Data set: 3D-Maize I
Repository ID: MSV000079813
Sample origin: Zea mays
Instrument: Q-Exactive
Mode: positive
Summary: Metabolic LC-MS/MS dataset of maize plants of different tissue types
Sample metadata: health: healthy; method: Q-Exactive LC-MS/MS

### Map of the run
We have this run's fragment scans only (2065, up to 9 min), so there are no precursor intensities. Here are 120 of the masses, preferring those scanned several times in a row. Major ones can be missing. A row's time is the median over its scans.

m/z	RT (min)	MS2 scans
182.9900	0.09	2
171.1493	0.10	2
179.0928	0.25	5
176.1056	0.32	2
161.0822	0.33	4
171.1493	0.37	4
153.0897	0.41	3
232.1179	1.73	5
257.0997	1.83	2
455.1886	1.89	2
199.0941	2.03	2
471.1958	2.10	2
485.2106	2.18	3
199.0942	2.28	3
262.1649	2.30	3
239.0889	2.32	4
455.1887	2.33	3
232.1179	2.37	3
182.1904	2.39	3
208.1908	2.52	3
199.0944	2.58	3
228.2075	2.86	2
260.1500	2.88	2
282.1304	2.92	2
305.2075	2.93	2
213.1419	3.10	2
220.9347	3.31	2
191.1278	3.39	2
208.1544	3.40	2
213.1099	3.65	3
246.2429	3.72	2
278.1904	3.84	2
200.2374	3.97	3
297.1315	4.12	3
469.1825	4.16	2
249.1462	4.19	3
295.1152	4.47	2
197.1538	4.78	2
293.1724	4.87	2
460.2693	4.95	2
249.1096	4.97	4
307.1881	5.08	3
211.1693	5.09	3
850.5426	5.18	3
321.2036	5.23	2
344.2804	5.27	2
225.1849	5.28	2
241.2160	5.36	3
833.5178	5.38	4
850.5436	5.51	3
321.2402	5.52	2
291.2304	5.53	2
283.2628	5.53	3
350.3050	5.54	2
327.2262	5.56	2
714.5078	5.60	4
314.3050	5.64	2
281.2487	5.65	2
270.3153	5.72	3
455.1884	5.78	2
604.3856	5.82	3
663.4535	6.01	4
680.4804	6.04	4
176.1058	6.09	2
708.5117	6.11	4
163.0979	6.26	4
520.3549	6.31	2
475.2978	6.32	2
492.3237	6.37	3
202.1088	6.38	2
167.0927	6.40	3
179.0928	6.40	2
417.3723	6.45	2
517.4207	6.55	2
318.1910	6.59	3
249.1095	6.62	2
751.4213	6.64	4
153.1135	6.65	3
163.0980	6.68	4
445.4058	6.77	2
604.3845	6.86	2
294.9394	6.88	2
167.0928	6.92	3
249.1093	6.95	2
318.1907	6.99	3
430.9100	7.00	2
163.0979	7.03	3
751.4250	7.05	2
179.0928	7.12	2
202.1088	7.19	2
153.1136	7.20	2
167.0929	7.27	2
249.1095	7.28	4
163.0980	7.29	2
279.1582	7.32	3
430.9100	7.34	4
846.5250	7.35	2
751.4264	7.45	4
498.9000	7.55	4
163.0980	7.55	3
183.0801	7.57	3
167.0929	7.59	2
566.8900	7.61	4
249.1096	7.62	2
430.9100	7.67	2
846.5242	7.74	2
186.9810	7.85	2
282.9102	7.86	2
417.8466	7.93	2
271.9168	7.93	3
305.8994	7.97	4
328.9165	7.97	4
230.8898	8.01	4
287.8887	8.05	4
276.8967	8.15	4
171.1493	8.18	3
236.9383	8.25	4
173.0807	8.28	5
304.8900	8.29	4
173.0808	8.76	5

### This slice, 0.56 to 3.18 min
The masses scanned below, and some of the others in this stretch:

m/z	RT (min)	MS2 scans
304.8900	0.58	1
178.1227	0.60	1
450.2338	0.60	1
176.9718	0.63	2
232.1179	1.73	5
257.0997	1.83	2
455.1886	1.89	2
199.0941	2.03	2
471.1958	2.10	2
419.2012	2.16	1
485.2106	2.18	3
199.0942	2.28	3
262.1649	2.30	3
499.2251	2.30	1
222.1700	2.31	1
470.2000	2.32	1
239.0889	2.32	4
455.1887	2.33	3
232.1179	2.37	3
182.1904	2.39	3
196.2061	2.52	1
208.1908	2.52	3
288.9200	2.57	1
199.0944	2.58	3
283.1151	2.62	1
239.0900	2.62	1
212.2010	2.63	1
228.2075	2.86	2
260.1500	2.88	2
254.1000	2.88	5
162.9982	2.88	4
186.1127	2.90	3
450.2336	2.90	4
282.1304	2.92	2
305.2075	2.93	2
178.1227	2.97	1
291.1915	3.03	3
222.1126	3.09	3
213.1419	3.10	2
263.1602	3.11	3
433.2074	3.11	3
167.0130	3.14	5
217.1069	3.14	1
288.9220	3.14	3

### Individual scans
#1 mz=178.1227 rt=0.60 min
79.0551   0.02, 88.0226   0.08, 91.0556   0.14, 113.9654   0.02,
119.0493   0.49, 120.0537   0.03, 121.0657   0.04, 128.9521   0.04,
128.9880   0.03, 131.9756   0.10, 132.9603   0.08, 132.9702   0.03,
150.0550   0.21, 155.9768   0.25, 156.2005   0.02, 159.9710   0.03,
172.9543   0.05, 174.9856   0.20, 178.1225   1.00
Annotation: The ion is C11H16NO+.

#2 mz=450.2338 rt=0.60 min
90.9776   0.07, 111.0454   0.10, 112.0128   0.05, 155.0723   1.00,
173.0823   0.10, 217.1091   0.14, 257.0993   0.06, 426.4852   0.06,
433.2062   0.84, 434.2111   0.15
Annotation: Tentative composition C20H36NO10+. A better scan would help confirm this.

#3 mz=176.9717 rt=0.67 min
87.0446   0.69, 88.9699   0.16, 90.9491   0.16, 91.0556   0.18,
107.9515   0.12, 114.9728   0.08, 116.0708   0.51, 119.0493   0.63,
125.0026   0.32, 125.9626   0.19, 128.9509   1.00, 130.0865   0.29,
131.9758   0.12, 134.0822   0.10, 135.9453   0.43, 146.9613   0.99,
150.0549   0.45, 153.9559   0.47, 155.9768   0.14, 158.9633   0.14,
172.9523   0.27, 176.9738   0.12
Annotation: Probably not a sample metabolite as such: iron adduct ion, FeC3H7NO4+. A better scan would help confirm this. Confidence 0.92.

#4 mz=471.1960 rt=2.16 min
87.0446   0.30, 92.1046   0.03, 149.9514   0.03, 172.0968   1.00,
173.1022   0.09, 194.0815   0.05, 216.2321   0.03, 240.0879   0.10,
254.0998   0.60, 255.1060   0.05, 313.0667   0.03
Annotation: By mass alone: 87.0446 C4H7O2+. Formula candidates: C21H31N2O10+ 0.08. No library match.

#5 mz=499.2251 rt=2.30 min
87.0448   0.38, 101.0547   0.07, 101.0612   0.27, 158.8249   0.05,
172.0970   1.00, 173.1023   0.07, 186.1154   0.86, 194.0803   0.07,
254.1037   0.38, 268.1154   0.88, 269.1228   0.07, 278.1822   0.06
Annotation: By mass alone: 87.0448 C4H7O2+. Formula candidates: C18H35N4O12+ 0.08. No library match.

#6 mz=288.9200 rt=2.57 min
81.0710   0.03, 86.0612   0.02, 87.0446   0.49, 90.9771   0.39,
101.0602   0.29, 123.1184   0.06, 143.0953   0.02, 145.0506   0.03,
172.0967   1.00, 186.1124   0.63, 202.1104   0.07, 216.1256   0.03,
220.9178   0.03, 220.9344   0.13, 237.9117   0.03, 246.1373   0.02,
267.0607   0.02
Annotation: Reads as inorganic or metal-containing ion. A better scan would help confirm this. Confidence 0.66.

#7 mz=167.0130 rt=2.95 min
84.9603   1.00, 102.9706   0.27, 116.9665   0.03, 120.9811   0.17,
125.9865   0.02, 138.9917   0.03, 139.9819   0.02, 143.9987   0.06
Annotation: Reads as inorganic or metal-containing ion. Confidence 0.80.

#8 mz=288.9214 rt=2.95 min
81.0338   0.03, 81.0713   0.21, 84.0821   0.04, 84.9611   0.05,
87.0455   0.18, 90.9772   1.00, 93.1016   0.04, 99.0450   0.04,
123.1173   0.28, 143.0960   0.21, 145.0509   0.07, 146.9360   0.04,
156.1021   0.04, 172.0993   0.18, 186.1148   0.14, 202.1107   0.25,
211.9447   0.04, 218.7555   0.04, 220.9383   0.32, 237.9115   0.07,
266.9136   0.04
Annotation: Reads as inorganic or metal-containing ion. A better scan would help confirm this. Confidence 0.78.

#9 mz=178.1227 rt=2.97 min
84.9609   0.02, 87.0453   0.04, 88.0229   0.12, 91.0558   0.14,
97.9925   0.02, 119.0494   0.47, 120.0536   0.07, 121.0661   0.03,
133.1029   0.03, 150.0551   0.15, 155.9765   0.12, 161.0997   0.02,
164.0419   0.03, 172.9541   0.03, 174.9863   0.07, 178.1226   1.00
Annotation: Tentative composition C11H16NO+. This spectrum alone may not be enough to confirm it.

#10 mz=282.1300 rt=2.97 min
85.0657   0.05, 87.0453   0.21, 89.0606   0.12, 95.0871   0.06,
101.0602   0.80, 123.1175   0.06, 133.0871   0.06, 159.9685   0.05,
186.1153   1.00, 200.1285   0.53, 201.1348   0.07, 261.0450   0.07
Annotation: Tentative composition C12H21NNaO5+. Another ion of the same compound would help confirm this. Confidence 0.76.
Peak assignments: 200.1285 C10H18NO3+ (C2H3NaO2 lost); 133.0871 C6H13O3+; 123.1175 C9H15+; 101.0602 C5H9O2+; 89.0606 C4H9O2+; 87.0453 C4H7O2+; 85.0657 C5H9O+

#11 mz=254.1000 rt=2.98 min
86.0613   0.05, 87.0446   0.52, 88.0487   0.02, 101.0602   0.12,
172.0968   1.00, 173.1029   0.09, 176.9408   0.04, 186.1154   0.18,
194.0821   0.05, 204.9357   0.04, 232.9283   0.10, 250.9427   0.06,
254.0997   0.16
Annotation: C10H17NNaO5+; most likely C10H17NO5 as [M+Na]+. No structure assigned. Another ion of the same compound would help confirm this. Confidence 0.85.
Peak assignments: 254.0997 C10H17NNaO5+ precursor; 194.0821 C10H12NO3+; 172.0968 C8H14NO3+ (C2H3NaO2 lost); 101.0602 C5H9O2+; 87.0446 C4H7O2+; 86.0613 C4H8NO+

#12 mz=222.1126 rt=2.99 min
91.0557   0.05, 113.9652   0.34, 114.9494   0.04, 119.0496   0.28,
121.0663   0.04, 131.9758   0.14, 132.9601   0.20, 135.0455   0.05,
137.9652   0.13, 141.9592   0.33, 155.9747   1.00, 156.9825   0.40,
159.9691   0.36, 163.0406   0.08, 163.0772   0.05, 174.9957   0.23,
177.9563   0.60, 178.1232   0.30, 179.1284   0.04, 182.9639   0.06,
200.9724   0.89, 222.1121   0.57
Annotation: Tentative composition C12H16NO3+. This spectrum alone may not be enough to confirm it. Some main peaks are unassigned, so the spectrum may be mixed.

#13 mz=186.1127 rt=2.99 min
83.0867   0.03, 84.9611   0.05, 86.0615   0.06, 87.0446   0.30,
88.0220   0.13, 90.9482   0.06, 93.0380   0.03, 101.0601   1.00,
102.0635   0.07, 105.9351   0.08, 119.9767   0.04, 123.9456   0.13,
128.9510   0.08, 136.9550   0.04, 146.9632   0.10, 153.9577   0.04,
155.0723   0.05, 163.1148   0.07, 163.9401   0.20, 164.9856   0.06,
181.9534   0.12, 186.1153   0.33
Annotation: Tentative composition C9H16NO3+. Confidence 0.78.
Peak assignments: 186.1153 C9H16NO3+ precursor; 101.0601 C5H9O2+ (C4H7NO lost); 87.0446 C4H7O2+ (C5H9NO lost)

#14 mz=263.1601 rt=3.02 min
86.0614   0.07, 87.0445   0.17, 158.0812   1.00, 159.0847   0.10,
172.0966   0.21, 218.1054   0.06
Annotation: Tentative composition C11H23N2O5+. Confidence 0.80.
Peak assignments: 172.0966 C8H14NO3+ (C3H9NO2 lost); 158.0812 C7H12NO3+; 87.0445 C4H7O2+
Structure candidates, most likely first: NCCOCCOCCNC(=O)CCCC(=O)O as [M+H]+ (0.06); 2-(butanoylamino)-5-ethoxy-5-oxopentanoic acid, CCCC(=O)NC(CCC(=O)OCC)C(=O)O as [M+NH4]+ (0.06); none of these (0.88)

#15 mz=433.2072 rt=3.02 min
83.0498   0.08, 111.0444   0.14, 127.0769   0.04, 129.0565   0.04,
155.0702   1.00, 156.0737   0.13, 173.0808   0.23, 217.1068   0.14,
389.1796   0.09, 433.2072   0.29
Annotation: [M+H]+ of C20H32O10; best candidate, uncertain: 1,4,7,14,17,20-hexaoxacyclohexacosane-8,13,21,26-tetrone, O=C1CCCCC(=O)OCCOCCOC(=O)CCCCC(=O)OCCOCCO1. Confidence 0.67. Likely class: Carboxylic acids and derivatives.
Peak assignments: 433.2072 C20H33O10+ precursor; 217.1068 C10H17O5+; 173.0808 C8H13O4+; 155.0702 C8H11O3+; 111.0444 C6H7O2+; 83.0498 C5H7O+
Structure candidates for C20H32O10 [M+H]+, most likely first: 1,4,7,14,17,20-hexaoxacyclohexacosane-8,13,21,26-tetrone, O=C1CCCCC(=O)OCCOCCOC(=O)CCCCC(=O)OCCOCCO1 (0.67); none of these (0.33)

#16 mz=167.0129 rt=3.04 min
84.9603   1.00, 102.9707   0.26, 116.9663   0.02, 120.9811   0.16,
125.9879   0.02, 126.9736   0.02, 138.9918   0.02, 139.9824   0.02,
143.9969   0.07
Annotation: Reads as inorganic or metal-containing ion. Confidence 0.80.

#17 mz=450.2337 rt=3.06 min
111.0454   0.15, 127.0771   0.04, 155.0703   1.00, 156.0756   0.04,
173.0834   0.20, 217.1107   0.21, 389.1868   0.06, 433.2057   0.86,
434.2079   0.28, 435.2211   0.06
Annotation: Tentative composition C20H36NO10+. Confidence 0.86. Likely class: Carboxylic acids and derivatives. A better scan would help confirm this.
Peak assignments: 217.1107 C13H15NO2+•; 173.0834 C11H11NO+•; 155.0703 C8H11O3+; 111.0454 C6H7O2+

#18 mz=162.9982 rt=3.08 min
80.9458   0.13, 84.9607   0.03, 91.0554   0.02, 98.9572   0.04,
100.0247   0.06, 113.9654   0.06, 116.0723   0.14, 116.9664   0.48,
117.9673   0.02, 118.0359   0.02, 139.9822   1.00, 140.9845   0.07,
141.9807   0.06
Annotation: Reads as inorganic or metal-containing ion. Confidence 0.80.

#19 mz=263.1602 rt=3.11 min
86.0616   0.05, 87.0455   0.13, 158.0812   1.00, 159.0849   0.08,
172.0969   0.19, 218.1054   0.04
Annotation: Tentative composition C11H23N2O5+. Confidence 0.80.
Peak assignments: 172.0969 C8H14NO3+ (C3H9NO2 lost); 158.0812 C7H12NO3+
Structure candidates, most likely first: NCCOCCOCCNC(=O)CCCC(=O)O as [M+H]+ (0.06); 2-(butanoylamino)-5-ethoxy-5-oxopentanoic acid, CCCC(=O)NC(CCC(=O)OCC)C(=O)O as [M+NH4]+ (0.06); none of these (0.88)

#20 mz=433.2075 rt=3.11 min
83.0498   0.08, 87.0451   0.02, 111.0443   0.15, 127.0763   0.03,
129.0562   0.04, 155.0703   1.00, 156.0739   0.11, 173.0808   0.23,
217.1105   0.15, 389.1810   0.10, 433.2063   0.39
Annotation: [M+H]+ of C20H32O10; best candidate, uncertain: 1,4,7,14,17,20-hexaoxacyclohexacosane-8,13,21,26-tetrone, O=C1CCCCC(=O)OCCOCCOC(=O)CCCCC(=O)OCCOCCO1. Confidence 0.67. Likely class: Carboxylic acids and derivatives.
Peak assignments: 433.2063 C20H33O10+ precursor; 389.1810 C18H29O9+ (C2H4O lost); 173.0808 C8H13O4+; 155.0703 C8H11O3+; 111.0443 C6H7O2+; 83.0498 C5H7O+
Structure candidates for C20H32O10 [M+H]+, most likely first: 1,4,7,14,17,20-hexaoxacyclohexacosane-8,13,21,26-tetrone, O=C1CCCCC(=O)OCCOCCOC(=O)CCCCC(=O)OCCOCCO1 (0.67); none of these (0.33)

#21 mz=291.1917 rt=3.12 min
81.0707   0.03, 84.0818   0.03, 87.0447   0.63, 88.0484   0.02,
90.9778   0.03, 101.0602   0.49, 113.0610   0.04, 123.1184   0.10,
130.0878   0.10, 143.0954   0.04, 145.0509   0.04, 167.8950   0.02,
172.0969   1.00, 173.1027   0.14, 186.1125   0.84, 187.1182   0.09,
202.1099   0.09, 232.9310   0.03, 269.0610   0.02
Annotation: Formula candidates: C13H27N2O5+ 0.62. If right, neutral C13H26N2O5, [M+H]+. If C13H27N2O5+: fragments: 186.1125 C9H16NO3+, 172.0969 C8H14NO3+, 101.0602 C5H9O2+, 87.0447 C4H7O2+. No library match.

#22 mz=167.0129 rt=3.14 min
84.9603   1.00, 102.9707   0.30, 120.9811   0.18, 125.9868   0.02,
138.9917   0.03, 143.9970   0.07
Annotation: Reads as inorganic or metal-containing ion. Confidence 0.80.

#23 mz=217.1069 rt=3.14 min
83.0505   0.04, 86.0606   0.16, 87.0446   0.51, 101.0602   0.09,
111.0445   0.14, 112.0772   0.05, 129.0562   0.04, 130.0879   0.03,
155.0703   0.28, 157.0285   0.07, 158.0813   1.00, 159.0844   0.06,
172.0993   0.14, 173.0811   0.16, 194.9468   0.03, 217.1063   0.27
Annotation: Tentative composition C9H14N4NaO+. This spectrum alone may not be enough to confirm it. Confidence 0.61.
Peak assignments: 217.1063 C9H14N4NaO+ precursor; 173.0811 C7H10N4Na+ (C2H4O lost); 158.0813 C8H11N2Na+•; 86.0606 C4H8NO+
Structure candidates for C9H14N4O [M+Na]+, most likely first: Azimexon, CC(C)(N1CC1C#N)N1CC1C(N)=O (0.42); none of these (0.58)

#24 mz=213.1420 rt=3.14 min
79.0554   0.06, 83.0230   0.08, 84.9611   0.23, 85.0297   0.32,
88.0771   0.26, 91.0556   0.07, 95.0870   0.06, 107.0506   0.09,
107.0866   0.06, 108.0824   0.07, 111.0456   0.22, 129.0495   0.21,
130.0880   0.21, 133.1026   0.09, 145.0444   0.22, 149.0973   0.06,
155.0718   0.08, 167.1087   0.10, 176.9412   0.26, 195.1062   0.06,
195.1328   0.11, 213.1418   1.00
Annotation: Precursor loses H2O to 195.1328. By mass alone: 107.0866 C8H11+. No confident formula. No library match.

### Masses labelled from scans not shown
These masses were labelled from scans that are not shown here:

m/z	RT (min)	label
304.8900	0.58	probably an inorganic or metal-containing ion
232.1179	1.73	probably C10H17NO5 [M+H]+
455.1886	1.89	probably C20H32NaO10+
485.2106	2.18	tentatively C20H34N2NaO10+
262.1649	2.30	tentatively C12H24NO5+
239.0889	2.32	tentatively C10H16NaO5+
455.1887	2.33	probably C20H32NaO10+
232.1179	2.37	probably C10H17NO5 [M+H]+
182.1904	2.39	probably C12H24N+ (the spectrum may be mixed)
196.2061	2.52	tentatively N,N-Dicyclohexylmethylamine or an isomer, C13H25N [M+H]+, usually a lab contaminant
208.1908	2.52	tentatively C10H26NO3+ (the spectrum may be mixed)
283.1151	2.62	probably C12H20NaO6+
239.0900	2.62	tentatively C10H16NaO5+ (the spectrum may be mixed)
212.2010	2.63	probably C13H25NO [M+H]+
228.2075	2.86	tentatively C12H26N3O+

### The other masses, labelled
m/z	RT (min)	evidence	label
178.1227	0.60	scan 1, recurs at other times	probably C11H16NO+ (perhaps background, or a peak's tail)
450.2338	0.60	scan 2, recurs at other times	tentatively C20H36NO10+ (perhaps background, or a peak's tail)
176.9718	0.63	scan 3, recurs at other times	probably an iron adduct ion (perhaps background, or a peak's tail)
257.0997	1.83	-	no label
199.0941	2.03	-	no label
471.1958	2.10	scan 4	no label
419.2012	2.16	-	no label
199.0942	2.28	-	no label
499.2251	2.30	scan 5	no label
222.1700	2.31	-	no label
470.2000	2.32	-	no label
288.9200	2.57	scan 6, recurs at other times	probably an inorganic or metal-containing ion (perhaps background, or a peak's tail)
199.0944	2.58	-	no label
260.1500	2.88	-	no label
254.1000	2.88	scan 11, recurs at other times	probably C10H17NO5 [M+Na]+ (perhaps background, or a peak's tail)
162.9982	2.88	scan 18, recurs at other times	probably an inorganic or metal-containing ion (perhaps background, or a peak's tail)
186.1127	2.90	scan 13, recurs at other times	tentatively C9H16NO3+ (perhaps background, or a peak's tail)
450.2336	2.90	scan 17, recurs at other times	tentatively C20H36NO10+ (perhaps background, or a peak's tail)
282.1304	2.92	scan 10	tentatively C12H21NNaO5+
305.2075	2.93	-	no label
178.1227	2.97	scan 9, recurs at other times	tentatively C11H16NO+ (perhaps background, or a peak's tail)
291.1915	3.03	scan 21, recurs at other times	no label (perhaps background, or a peak's tail)
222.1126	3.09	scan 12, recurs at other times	tentatively C12H16NO3+ (the spectrum may be mixed) (perhaps background, or a peak's tail)
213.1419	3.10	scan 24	no label
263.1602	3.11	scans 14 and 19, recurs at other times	tentatively C11H23N2O5+ (perhaps background, or a peak's tail)
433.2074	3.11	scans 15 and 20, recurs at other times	tentatively 1,4,7,14,17,20-hexaoxacyclohexacosane-8,13,21,26-tetrone, C20H32O10 [M+H]+, usually a lab contaminant (perhaps background, or a peak's tail)
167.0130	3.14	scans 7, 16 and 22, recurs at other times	probably an inorganic or metal-containing ion (perhaps background, or a peak's tail)
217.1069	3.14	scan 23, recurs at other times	tentatively C9H14N4NaO+ (perhaps background, or a peak's tail)
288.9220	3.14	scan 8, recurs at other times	probably an inorganic or metal-containing ion (perhaps background, or a peak's tail)